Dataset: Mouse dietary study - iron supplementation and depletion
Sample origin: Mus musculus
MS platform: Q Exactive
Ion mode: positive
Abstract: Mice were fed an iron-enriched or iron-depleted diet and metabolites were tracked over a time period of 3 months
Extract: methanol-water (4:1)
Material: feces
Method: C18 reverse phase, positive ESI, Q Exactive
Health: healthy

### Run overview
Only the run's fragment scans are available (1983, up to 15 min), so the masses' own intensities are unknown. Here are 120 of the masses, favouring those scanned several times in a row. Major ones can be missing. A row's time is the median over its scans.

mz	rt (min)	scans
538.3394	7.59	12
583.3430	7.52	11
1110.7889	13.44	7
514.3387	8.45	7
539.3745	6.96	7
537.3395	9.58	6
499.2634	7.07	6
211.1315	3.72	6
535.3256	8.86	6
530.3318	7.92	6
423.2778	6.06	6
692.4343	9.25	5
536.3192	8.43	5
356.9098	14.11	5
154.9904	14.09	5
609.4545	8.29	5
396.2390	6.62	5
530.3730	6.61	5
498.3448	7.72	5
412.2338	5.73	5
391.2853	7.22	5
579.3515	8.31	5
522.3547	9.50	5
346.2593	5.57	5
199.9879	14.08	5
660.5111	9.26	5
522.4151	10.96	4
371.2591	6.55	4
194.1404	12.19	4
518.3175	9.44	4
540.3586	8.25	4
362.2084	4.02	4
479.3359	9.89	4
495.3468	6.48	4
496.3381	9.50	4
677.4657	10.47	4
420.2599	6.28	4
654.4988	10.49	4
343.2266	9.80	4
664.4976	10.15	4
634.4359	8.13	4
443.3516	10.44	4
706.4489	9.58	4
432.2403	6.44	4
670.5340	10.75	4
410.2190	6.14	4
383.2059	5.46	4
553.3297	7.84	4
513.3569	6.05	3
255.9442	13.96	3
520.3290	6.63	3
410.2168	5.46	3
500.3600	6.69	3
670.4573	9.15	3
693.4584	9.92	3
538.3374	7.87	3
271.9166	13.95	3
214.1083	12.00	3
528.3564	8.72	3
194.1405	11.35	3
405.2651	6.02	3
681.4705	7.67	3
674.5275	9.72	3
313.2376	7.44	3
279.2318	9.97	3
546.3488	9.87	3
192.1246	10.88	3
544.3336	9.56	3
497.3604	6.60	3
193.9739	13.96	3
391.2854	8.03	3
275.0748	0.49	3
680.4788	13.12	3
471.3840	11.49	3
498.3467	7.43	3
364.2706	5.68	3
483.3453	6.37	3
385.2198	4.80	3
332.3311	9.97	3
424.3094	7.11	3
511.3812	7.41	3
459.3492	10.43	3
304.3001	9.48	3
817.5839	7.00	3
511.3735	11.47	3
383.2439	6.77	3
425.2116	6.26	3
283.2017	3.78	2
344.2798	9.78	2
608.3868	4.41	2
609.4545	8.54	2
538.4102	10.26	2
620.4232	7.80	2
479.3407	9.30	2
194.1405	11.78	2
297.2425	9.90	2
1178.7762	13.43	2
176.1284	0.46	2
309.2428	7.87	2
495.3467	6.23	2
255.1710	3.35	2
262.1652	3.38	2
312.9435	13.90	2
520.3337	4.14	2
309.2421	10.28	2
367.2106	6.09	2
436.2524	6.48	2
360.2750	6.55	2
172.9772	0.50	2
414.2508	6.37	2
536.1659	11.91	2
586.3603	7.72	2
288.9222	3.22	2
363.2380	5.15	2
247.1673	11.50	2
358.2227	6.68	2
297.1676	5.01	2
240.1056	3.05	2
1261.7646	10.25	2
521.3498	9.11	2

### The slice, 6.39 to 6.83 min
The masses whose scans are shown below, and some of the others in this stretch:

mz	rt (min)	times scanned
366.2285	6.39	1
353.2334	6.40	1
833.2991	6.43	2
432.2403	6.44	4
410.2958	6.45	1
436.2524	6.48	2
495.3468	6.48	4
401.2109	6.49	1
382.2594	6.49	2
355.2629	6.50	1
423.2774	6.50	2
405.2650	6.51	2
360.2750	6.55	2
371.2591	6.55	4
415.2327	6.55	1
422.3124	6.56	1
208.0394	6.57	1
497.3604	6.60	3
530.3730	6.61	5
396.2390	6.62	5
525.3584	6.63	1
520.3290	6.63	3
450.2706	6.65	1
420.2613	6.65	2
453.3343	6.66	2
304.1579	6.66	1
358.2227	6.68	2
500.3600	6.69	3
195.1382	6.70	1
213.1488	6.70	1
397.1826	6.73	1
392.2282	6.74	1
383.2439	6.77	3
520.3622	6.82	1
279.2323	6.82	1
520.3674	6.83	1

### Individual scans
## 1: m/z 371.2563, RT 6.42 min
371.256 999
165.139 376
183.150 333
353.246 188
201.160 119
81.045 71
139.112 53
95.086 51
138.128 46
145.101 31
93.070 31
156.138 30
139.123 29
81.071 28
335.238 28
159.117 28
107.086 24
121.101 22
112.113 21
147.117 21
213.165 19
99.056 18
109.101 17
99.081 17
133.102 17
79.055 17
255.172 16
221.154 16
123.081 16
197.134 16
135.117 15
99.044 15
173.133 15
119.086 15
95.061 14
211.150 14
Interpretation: Neutral losses: H2O to 353.246. Candidate ion formulas, none certain: C19H35N2O5+ 0.67; C20H31N6O+ 0.08. The first would be C19H34N2O5 as [M+H]+. If C19H35N2O5+: fragment formulas: 353.246 C19H33N2O4+, 255.172 C13H23N2O3+, 221.154 C14H21O2+, 213.165 C16H21+, 201.160 C10H21N2O2+, 197.134 C15H17+, 183.150 C10H19N2O+, 165.139 C10H17N2+, 159.117 C12H15+, 156.138 C9H18NO+, 147.117 C11H15+, 145.101 C11H13+, 139.123 C8H15N2+, 139.112 C9H15O+, 138.128 C9H16N+, 135.117 C10H15+, 133.102 C10H13+, 123.081 C8H11O+, 121.101 C9H13+, 112.113 C7H14N+, 109.101 C8H13+, 107.086 C8H11+, 99.081 C6H11O+, 99.056 C4H7N2O+, 95.086 C7H11+, 93.070 C7H9+, 81.071 C6H9+, 81.045 C4H5N2+, 79.055 C6H7+. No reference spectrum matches.

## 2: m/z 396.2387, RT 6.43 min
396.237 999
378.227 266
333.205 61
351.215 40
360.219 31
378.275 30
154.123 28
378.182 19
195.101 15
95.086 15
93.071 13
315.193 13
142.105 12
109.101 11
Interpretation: Ion formula probably C19H35NNaO6+.
Peaks:
  m/z 396.237 C19H35NNaO6+ (precursor)
  m/z 378.227 C19H33NNaO5+ (H2O lost)
  m/z 351.215 C18H32NaO5+ (CH3NO lost)
  m/z 333.205 C18H30NaO4+ (CH5NO2 lost)
  m/z 195.101 C9H16NaO3+
  m/z 154.123 C9H16NO+
  m/z 109.101 C8H13+
  m/z 95.086 C7H11+
  m/z 93.071 C7H9+

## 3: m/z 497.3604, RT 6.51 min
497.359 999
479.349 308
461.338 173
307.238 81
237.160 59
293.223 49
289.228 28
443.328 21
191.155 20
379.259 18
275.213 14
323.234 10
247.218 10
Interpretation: C27H49N2O6+; most likely C27H48N2O6 as [M+H]+. No structure assigned.
Peaks:
  m/z 497.359 C27H49N2O6+ (precursor)
  m/z 479.349 C27H47N2O5+ (H2O lost)
  m/z 461.338 C27H45N2O4+ (2 H2O lost)
  m/z 443.328 C27H43N2O3+ (3 H2O lost)
  m/z 379.259 C21H35N2O4+
  m/z 307.238 C18H31N2O2+
  m/z 293.223 C17H29N2O2+
  m/z 289.228 C18H29N2O+
  m/z 275.213 C17H27N2O+
  m/z 237.160 C13H21N2O2+
  m/z 191.155 C12H19N2+

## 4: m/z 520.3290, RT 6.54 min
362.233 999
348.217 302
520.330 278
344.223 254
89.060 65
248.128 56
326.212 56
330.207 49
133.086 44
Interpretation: Fragments with one fitting formula: 89.060 C4H9O2+. Candidate ion formulas, none certain: C29H46NO7+ 0.30. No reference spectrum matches.

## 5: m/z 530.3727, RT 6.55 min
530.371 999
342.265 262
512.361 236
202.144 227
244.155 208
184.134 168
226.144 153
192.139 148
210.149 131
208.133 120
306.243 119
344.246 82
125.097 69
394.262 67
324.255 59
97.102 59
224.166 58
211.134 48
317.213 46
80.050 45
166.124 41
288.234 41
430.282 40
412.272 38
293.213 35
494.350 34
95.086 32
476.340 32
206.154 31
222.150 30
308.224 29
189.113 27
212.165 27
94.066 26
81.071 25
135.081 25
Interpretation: Ion formula probably C28H52NO8+.
Peaks:
  m/z 530.371 C28H52NO8+ (precursor)
  m/z 512.361 C28H50NO7+ (H2O lost)
  m/z 494.350 C28H48NO6+ (2 H2O lost)
  m/z 476.340 C28H46NO5+ (3 H2O lost)
  m/z 430.282 C22H40NO7+
  m/z 412.272 C22H38NO6+
  m/z 344.246 C18H34NO5+
  m/z 342.265 C19H36NO4+
  m/z 324.255 C19H34NO3+
  m/z 308.224 C18H30NO3+
  m/z 306.243 C19H32NO2+
  m/z 293.213 C18H29O3+
  m/z 288.234 C19H30NO+
  m/z 244.155 C12H22NO4+
  m/z 226.144 C12H20NO3+
  m/z 224.166 C13H22NO2+
  m/z 222.150 C13H20NO2+
  m/z 212.165 C12H22NO2+
  m/z 211.134 C12H19O3+
  m/z 210.149 C12H20NO2+
  m/z 208.133 C12H18NO2+
  m/z 206.154 C13H20NO+
  m/z 202.144 C10H20NO3+
  m/z 192.139 C12H18NO+
  m/z 189.113 C9H17O4+
  m/z 184.134 C10H18NO2+
  m/z 166.124 C10H16NO+
  m/z 135.081 C9H11O+
  m/z 125.097 C8H13O+
  m/z 97.102 C7H13+
  m/z 95.086 C7H11+
  m/z 94.066 C6H8N+
  m/z 81.071 C6H9+
  m/z 80.050 C5H6N+

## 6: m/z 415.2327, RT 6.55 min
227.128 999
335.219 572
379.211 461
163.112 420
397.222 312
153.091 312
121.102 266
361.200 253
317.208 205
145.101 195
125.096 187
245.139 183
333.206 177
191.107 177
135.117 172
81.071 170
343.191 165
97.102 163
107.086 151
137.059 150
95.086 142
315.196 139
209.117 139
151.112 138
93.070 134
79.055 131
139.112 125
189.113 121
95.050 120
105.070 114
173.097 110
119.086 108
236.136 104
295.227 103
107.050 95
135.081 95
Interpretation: Ion formula probably C21H35O8+.
Peaks:
  m/z 397.222 C21H33O7+ (H2O lost)
  m/z 379.211 C21H31O6+ (2 H2O lost)
  m/z 343.191 C21H27O4+
  m/z 333.206 C20H29O4+
  m/z 315.196 C20H27O3+
  m/z 295.227 C18H31O3+
  m/z 245.139 C12H21O5+
  m/z 227.128 C12H19O4+
  m/z 209.117 C12H17O3+
  m/z 191.107 C12H15O2+
  m/z 189.113 C9H17O4+
  m/z 173.097 C12H13O+
  m/z 163.112 C11H15O+
  m/z 153.091 C9H13O2+
  m/z 151.112 C10H15O+
  m/z 145.101 C11H13+
  m/z 139.112 C9H15O+
  m/z 137.059 C8H9O2+
  m/z 135.117 C10H15+
  m/z 135.081 C9H11O+
  m/z 125.096 C8H13O+
  m/z 121.102 C9H13+
  m/z 119.086 C9H11+
  m/z 107.086 C8H11+
  m/z 107.050 C7H7O+
  m/z 105.070 C8H9+
  m/z 97.102 C7H13+
  m/z 95.086 C7H11+
  m/z 95.050 C6H7O+
  m/z 93.070 C7H9+
  m/z 81.071 C6H9+
  m/z 79.055 C6H7+

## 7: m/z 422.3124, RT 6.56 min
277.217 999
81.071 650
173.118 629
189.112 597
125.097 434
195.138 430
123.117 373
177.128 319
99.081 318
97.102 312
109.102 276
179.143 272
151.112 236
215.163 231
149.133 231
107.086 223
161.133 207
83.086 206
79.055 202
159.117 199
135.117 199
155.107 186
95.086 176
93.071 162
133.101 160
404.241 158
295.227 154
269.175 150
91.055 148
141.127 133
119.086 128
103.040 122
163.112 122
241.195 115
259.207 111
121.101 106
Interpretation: Probably MG 18:1;O3, C21H40O7, as [M+NH4]+.
Peaks:
  m/z 295.227 C18H31O3+
  m/z 277.217 C18H29O2+
  m/z 259.207 C18H27O+
  m/z 195.138 C12H19O2+
  m/z 189.112 C9H17O4+
  m/z 179.143 C12H19O+
  m/z 177.128 C12H17O+
  m/z 173.118 C9H17O3+
  m/z 163.112 C11H15O+
  m/z 161.133 C12H17+
  m/z 159.117 C12H15+
  m/z 155.107 C9H15O2+
  m/z 151.112 C10H15O+
  m/z 149.133 C11H17+
  m/z 141.127 C9H17O+
  m/z 135.117 C10H15+
  m/z 133.101 C10H13+
  m/z 125.097 C8H13O+
  m/z 123.117 C9H15+
  m/z 121.101 C9H13+
  m/z 119.086 C9H11+
  m/z 109.102 C8H13+
  m/z 107.086 C8H11+
  m/z 103.040 C4H7O3+
  m/z 99.081 C6H11O+
  m/z 97.102 C7H13+
  m/z 95.086 C7H11+
  m/z 93.071 C7H9+
  m/z 91.055 C7H7+
  m/z 83.086 C6H11+
  m/z 81.071 C6H9+
  m/z 79.055 C6H7+

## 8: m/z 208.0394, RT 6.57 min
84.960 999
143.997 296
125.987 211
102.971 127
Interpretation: Reads as calcium adduct ion (CaC7H10N3O2+).

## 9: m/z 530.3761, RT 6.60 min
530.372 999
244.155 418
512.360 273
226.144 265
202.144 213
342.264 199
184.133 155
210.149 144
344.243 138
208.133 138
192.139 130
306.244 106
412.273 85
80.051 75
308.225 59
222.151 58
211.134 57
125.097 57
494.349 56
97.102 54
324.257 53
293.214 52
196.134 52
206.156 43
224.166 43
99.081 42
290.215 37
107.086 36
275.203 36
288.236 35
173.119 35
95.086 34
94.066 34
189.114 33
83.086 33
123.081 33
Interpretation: Fragments with one fitting formula: 125.097 C8H13O+, 123.081 C8H11O+, 107.086 C8H11+, 99.081 C6H11O+, 97.102 C7H13+, 95.086 C7H11+, 94.066 C6H8N+, 83.086 C6H11+, 80.051 C5H6N+. No confident formula. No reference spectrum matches.

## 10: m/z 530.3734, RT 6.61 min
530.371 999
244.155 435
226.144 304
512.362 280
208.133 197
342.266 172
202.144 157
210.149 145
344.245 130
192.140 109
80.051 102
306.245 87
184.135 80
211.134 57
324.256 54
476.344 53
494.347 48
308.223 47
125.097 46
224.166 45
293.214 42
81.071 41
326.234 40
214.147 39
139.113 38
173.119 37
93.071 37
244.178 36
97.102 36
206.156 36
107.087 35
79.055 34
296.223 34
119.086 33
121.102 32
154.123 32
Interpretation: Ion formula probably C28H52NO8+.
Peaks:
  m/z 530.371 C28H52NO8+ (precursor)
  m/z 512.362 C28H50NO7+ (H2O lost)
  m/z 494.347 C28H48NO6+ (2 H2O lost)
  m/z 344.245 C18H34NO5+
  m/z 342.266 C19H36NO4+
  m/z 326.234 C18H32NO4+
  m/z 324.256 C19H34NO3+
  m/z 308.223 C18H30NO3+
  m/z 306.245 C19H32NO2+
  m/z 296.223 C17H30NO3+
  m/z 293.214 C18H29O3+
  m/z 244.155 C12H22NO4+
  m/z 226.144 C12H20NO3+
  m/z 224.166 C13H22NO2+
  m/z 211.134 C12H19O3+
  m/z 210.149 C12H20NO2+
  m/z 208.133 C12H18NO2+
  m/z 202.144 C10H20NO3+
  m/z 184.135 C10H18NO2+
  m/z 173.119 C9H17O3+
  m/z 154.123 C9H16NO+
  m/z 139.113 C9H15O+
  m/z 125.097 C8H13O+
  m/z 121.102 C9H13+
  m/z 119.086 C9H11+
  m/z 107.087 C8H11+
  m/z 97.102 C7H13+
  m/z 93.071 C7H9+
  m/z 81.071 C6H9+
  m/z 80.051 C5H6N+
  m/z 79.055 C6H7+

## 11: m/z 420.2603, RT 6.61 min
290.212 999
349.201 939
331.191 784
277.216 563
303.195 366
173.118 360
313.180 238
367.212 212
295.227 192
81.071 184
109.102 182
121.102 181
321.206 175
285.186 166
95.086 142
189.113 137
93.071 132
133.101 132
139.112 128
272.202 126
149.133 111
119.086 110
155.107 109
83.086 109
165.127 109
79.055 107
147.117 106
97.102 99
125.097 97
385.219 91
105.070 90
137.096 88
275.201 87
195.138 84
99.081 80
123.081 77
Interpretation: Ion formula probably C20H38NO8+. A better scan would help confirm this.
Peaks:
  m/z 367.212 C20H31O6+ (2 H2O + NH3 lost)
  m/z 349.201 C20H29O5+
  m/z 331.191 C20H27O4+
  m/z 321.206 C19H29O4+
  m/z 303.195 C19H27O3+
  m/z 295.227 C18H31O3+
  m/z 290.212 C18H28NO2+
  m/z 285.186 C19H25O2+
  m/z 277.216 C18H29O2+
  m/z 275.201 C18H27O2+
  m/z 272.202 C18H26NO+
  m/z 195.138 C12H19O2+
  m/z 189.113 C9H17O4+
  m/z 173.118 C9H17O3+
  m/z 165.127 C11H17O+
  m/z 155.107 C9H15O2+
  m/z 149.133 C11H17+
  m/z 147.117 C11H15+
  m/z 139.112 C9H15O+
  m/z 137.096 C9H13O+
  m/z 133.101 C10H13+
  m/z 125.097 C8H13O+
  m/z 123.081 C8H11O+
  m/z 121.102 C9H13+
  m/z 119.086 C9H11+
  m/z 109.102 C8H13+
  m/z 105.070 C8H9+
  m/z 99.081 C6H11O+
  m/z 97.102 C7H13+
  m/z 95.086 C7H11+
  m/z 93.071 C7H9+
  m/z 83.086 C6H11+
  m/z 81.071 C6H9+
  m/z 79.055 C6H7+

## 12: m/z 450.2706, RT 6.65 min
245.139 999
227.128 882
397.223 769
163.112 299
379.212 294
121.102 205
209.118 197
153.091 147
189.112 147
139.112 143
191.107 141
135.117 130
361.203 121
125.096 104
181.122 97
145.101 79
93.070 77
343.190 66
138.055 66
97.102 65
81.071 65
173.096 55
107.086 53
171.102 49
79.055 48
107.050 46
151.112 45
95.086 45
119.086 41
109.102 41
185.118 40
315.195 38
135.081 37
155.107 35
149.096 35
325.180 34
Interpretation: Ion formula probably C21H40NO9+.
Peaks:
  m/z 397.223 C21H33O7+ (2 H2O + NH3 lost)
  m/z 379.212 C21H31O6+
  m/z 361.203 C21H29O5+
  m/z 245.139 C12H21O5+
  m/z 227.128 C12H19O4+
  m/z 209.118 C12H17O3+
  m/z 191.107 C12H15O2+
  m/z 189.112 C9H17O4+
  m/z 185.118 C10H17O3+
  m/z 173.096 C12H13O+
  m/z 171.102 C9H15O3+
  m/z 163.112 C11H15O+
  m/z 153.091 C9H13O2+
  m/z 151.112 C10H15O+
  m/z 145.101 C11H13+
  m/z 139.112 C9H15O+
  m/z 135.117 C10H15+
  m/z 125.096 C8H13O+
  m/z 121.102 C9H13+
  m/z 119.086 C9H11+
  m/z 109.102 C8H13+
  m/z 107.086 C8H11+
  m/z 107.050 C7H7O+
  m/z 97.102 C7H13+
  m/z 95.086 C7H11+
  m/z 93.070 C7H9+
  m/z 81.071 C6H9+
  m/z 79.055 C6H7+

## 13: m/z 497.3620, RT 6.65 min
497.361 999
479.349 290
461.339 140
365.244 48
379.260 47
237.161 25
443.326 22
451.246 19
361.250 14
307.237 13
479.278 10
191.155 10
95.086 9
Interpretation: Ion formula probably C27H49N2O6+. A better scan would help confirm this.
Peaks:
  m/z 497.361 C27H49N2O6+ (precursor)
  m/z 479.349 C27H47N2O5+ (H2O lost)
  m/z 461.339 C27H45N2O4+ (2 H2O lost)
  m/z 379.260 C21H35N2O4+
  m/z 365.244 C20H33N2O4+
  m/z 237.161 C13H21N2O2+

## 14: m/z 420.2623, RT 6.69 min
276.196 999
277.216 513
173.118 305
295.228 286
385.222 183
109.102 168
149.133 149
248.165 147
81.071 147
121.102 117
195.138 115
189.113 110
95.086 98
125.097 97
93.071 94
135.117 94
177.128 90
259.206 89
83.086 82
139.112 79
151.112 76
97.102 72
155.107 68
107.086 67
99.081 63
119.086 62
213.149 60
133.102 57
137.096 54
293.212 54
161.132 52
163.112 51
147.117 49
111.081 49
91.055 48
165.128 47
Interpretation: Fragments with one fitting formula: 161.132 C12H17+, 155.107 C9H15O2+, 149.133 C11H17+, 135.117 C10H15+, 133.102 C10H13+, 121.102 C9H13+, 119.086 C9H11+, 109.102 C8H13+, 107.086 C8H11+, 99.081 C6H11O+, 97.102 C7H13+, 95.086 C7H11+, 93.071 C7H9+, 83.086 C6H11+, 81.071 C6H9+. No confident formula. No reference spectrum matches.

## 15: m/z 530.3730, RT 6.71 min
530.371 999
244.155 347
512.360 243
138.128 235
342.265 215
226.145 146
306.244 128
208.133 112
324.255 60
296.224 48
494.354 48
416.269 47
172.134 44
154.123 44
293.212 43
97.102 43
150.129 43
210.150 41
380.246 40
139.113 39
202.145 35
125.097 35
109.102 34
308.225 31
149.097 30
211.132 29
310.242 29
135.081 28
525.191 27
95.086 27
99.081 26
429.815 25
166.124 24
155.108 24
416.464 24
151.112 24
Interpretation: Ion formula probably C28H52NO8+.
Peaks:
  m/z 530.371 C28H52NO8+ (precursor)
  m/z 512.360 C28H50NO7+ (H2O lost)
  m/z 342.265 C19H36NO4+
  m/z 324.255 C19H34NO3+
  m/z 308.225 C18H30NO3+
  m/z 306.244 C19H32NO2+
  m/z 296.224 C17H30NO3+
  m/z 293.212 C18H29O3+
  m/z 244.155 C12H22NO4+
  m/z 226.145 C12H20NO3+
  m/z 210.150 C12H20NO2+
  m/z 202.145 C10H20NO3+
  m/z 172.134 C9H18NO2+
  m/z 166.124 C10H16NO+
  m/z 155.108 C9H15O2+
  m/z 154.123 C9H16NO+
  m/z 151.112 C10H15O+
  m/z 150.129 C10H16N+
  m/z 149.097 C10H13O+
  m/z 139.113 C9H15O+
  m/z 138.128 C9H16N+
  m/z 135.081 C9H11O+
  m/z 125.097 C8H13O+
  m/z 109.102 C8H13+
  m/z 99.081 C6H11O+
  m/z 97.102 C7H13+
  m/z 95.086 C7H11+

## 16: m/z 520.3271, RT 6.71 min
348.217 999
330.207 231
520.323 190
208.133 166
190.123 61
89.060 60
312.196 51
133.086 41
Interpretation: Ion formula probably C29H46NO7+. This ion alone may not settle the call.
Peaks:
  m/z 520.323 C29H46NO7+ (precursor)
  m/z 348.217 C20H30NO4+
  m/z 330.207 C20H28NO3+
  m/z 312.196 C20H26NO2+
  m/z 208.133 C12H18NO2+
  m/z 190.123 C12H16NO+

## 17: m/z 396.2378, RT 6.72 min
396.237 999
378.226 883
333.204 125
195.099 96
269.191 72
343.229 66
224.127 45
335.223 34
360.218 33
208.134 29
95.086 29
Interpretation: Candidate ion formulas, none certain: C19H35NNaO6+ 0.10. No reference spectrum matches.

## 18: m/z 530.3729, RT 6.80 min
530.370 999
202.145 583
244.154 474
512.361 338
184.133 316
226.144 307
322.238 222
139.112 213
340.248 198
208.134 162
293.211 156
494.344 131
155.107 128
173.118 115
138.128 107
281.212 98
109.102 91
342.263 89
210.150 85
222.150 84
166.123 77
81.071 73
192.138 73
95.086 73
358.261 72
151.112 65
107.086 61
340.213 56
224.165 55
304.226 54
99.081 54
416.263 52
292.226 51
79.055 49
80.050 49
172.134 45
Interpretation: Ion formula probably C28H52NO8+. A better scan would help confirm this.
Peaks:
  m/z 530.370 C28H52NO8+ (precursor)
  m/z 512.361 C28H50NO7+ (H2O lost)
  m/z 358.261 C19H36NO5+
  m/z 342.263 C19H36NO4+
  m/z 340.248 C19H34NO4+
  m/z 340.213 C18H30NO5+
  m/z 322.238 C19H32NO3+
  m/z 293.211 C18H29O3+
  m/z 281.212 C17H29O3+
  m/z 244.154 C12H22NO4+
  m/z 226.144 C12H20NO3+
  m/z 224.165 C13H22NO2+
  m/z 222.150 C13H20NO2+
  m/z 210.150 C12H20NO2+
  m/z 208.134 C12H18NO2+
  m/z 202.145 C10H20NO3+
  m/z 192.138 C12H18NO+
  m/z 184.133 C10H18NO2+
  m/z 173.118 C9H17O3+
  m/z 172.134 C9H18NO2+
  m/z 166.123 C10H16NO+
  m/z 155.107 C9H15O2+
  m/z 151.112 C10H15O+
  m/z 139.112 C9H15O+
  m/z 138.128 C9H16N+
  m/z 109.102 C8H13+
  m/z 107.086 C8H11+
  m/z 99.081 C6H11O+
  m/z 95.086 C7H11+
  m/z 81.071 C6H9+
  m/z 80.050 C5H6N+
  m/z 79.055 C6H7+

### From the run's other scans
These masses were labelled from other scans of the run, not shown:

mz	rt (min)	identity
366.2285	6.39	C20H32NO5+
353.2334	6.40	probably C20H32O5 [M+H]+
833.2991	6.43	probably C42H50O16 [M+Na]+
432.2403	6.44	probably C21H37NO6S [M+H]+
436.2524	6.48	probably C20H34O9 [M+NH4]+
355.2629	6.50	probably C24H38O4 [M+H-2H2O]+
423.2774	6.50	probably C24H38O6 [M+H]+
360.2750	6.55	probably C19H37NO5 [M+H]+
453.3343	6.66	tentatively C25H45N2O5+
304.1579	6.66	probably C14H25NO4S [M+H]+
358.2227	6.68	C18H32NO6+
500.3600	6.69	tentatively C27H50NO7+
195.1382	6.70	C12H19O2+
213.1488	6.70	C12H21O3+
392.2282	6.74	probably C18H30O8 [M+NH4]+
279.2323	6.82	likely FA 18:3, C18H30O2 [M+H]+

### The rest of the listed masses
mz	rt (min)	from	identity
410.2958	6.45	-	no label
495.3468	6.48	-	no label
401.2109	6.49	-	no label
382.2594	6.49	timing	probably [M+Na]+ of the molecule that gives 360.2750 (C19H37NO5)
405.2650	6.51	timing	probably [M+H-H2O]+ of the molecule that gives 423.2774 (C24H38O6)
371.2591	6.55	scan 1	no label
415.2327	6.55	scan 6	tentatively C21H35O8+
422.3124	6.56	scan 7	likely MG 18:1;O3, C21H40O7 [M+NH4]+
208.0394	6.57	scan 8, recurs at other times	probably a calcium adduct ion (perhaps background, or a peak's tail)
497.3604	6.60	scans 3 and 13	probably C27H48N2O6 [M+H]+
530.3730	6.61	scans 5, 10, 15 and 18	tentatively C28H52NO8+
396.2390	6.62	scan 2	tentatively C19H35NNaO6+
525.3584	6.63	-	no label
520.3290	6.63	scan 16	tentatively C29H46NO7+
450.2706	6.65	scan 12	tentatively C21H40NO9+
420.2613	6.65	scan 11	tentatively C20H38NO8+
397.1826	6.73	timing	probably [M+Na]+ of the molecule that gives 392.2282 (C18H30O8)
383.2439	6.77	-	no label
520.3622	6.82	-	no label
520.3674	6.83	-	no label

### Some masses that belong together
- At 6.50 min, 2 masses probably come from one molecule, C24H38O6: 423.2774 [M+H]+ and 405.2650 [M+H-H2O]+.
- At 6.55 min, 2 masses probably come from one molecule, C19H37NO5: 360.2750 [M+H]+ and 382.2594 [M+Na]+.
- At 6.74 min, 2 masses probably come from one molecule, C18H30O8: 392.2282 [M+NH4]+ and 397.1826 [M+Na]+.